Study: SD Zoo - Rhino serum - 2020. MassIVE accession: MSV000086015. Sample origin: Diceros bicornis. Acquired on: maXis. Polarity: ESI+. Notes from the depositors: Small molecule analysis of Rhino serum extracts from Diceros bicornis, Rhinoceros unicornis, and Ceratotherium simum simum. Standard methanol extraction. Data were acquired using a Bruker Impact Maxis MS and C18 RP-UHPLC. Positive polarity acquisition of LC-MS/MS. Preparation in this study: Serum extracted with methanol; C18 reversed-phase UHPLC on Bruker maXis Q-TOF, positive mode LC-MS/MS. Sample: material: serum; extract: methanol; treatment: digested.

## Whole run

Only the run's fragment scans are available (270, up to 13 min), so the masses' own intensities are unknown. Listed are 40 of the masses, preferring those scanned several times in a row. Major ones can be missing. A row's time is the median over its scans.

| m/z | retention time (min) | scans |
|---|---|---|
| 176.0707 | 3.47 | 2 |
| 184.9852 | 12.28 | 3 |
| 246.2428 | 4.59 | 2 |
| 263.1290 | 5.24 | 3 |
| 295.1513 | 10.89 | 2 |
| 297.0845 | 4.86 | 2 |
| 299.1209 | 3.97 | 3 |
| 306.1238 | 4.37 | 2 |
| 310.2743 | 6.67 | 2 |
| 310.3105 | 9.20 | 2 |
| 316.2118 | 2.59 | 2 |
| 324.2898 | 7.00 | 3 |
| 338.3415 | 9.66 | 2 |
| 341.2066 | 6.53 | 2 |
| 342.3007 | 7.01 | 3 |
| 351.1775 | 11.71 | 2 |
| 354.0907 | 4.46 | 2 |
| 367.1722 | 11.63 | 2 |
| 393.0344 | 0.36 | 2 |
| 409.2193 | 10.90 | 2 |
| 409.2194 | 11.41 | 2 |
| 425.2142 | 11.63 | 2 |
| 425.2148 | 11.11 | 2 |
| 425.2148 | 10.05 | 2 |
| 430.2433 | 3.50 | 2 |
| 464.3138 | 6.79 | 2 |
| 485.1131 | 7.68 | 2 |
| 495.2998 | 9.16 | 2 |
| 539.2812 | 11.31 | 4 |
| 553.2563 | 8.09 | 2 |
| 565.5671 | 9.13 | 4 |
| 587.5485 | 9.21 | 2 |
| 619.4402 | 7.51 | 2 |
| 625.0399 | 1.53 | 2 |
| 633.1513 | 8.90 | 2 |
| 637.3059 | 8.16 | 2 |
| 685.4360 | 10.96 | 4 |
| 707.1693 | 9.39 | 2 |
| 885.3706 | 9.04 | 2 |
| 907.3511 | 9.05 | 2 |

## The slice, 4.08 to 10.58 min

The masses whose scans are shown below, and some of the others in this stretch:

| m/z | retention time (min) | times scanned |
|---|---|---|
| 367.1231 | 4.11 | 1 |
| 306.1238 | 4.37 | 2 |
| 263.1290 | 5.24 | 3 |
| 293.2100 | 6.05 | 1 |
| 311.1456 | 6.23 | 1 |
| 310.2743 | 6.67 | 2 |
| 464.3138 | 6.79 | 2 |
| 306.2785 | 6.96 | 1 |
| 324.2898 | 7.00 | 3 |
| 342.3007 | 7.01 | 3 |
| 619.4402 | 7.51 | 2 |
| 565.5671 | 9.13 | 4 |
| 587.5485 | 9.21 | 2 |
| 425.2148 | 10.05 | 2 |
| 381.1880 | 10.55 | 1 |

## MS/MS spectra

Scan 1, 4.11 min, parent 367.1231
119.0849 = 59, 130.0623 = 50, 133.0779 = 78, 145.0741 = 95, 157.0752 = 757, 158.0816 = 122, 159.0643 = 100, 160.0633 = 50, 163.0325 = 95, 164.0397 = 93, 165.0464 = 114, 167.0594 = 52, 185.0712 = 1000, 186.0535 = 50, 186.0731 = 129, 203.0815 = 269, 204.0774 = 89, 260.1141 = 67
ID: Tentative composition C19H19N4O2S+. This ion alone may not settle the call. Estimated probability 0.73.
Assigned peaks:
- 119.0849 C9H11+
- 157.0752 C10H9N2+
- 163.0325 C8H7N2S+
- 185.0712 C11H9N2O+
- 203.0815 C11H11N2O2+
- 204.0774 C10H10N3O2+

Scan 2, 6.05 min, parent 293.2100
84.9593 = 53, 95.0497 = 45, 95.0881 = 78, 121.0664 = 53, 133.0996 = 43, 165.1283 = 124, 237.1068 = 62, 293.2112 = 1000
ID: Ion formula C18H29O3+; adduct and structure open. This scan alone may not settle the call.

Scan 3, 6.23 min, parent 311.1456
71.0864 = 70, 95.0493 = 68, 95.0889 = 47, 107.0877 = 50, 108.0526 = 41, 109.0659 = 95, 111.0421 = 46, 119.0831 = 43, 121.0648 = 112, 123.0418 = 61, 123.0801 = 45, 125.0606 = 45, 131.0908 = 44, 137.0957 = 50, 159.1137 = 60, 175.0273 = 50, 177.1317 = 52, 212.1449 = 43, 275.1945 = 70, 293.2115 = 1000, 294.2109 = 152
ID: Tentative composition C14H24NaO6+. The call may need more than this one scan. Some main peaks are unassigned, so the spectrum may be mixed.

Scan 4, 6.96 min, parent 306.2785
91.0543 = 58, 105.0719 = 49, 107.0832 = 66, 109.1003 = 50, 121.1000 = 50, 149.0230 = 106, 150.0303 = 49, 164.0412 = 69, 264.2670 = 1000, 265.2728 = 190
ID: Ion formula C20H36NO+; adduct and structure open. This ion alone may not settle the call.

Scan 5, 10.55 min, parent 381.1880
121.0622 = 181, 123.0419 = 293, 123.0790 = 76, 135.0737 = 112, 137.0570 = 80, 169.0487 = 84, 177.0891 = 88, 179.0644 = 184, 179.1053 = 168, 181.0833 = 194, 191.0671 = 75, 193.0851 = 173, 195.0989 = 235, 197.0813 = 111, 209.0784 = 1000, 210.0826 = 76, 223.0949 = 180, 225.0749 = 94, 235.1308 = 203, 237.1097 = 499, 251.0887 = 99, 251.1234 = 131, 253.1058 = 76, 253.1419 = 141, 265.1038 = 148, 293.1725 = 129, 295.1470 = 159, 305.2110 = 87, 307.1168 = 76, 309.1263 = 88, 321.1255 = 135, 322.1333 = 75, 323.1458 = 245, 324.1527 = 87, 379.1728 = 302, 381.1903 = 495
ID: Ranked ion formulas (unconfirmed): C18H30NaO7+ 0.14. Precursor loses C6H10O4 to 235.1308.

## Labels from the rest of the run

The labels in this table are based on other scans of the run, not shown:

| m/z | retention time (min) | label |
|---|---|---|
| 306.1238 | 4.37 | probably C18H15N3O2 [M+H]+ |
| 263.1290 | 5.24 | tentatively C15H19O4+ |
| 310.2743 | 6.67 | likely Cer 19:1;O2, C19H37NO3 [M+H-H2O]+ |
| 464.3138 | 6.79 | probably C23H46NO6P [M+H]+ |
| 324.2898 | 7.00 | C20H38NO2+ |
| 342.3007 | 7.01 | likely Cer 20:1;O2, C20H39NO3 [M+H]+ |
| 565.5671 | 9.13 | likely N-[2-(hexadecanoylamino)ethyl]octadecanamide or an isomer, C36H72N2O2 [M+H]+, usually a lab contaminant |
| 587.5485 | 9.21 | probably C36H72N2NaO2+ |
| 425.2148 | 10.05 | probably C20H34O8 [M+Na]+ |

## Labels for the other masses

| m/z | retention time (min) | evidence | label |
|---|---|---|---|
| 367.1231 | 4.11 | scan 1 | tentatively C19H19N4O2S+ |
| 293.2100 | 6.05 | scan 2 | probably C18H29O3+ |
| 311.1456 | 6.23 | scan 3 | tentatively C14H24NaO6+ (the spectrum may be mixed) |
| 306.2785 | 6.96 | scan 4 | probably C20H36NO+ |
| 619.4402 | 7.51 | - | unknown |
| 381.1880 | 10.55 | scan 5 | unknown |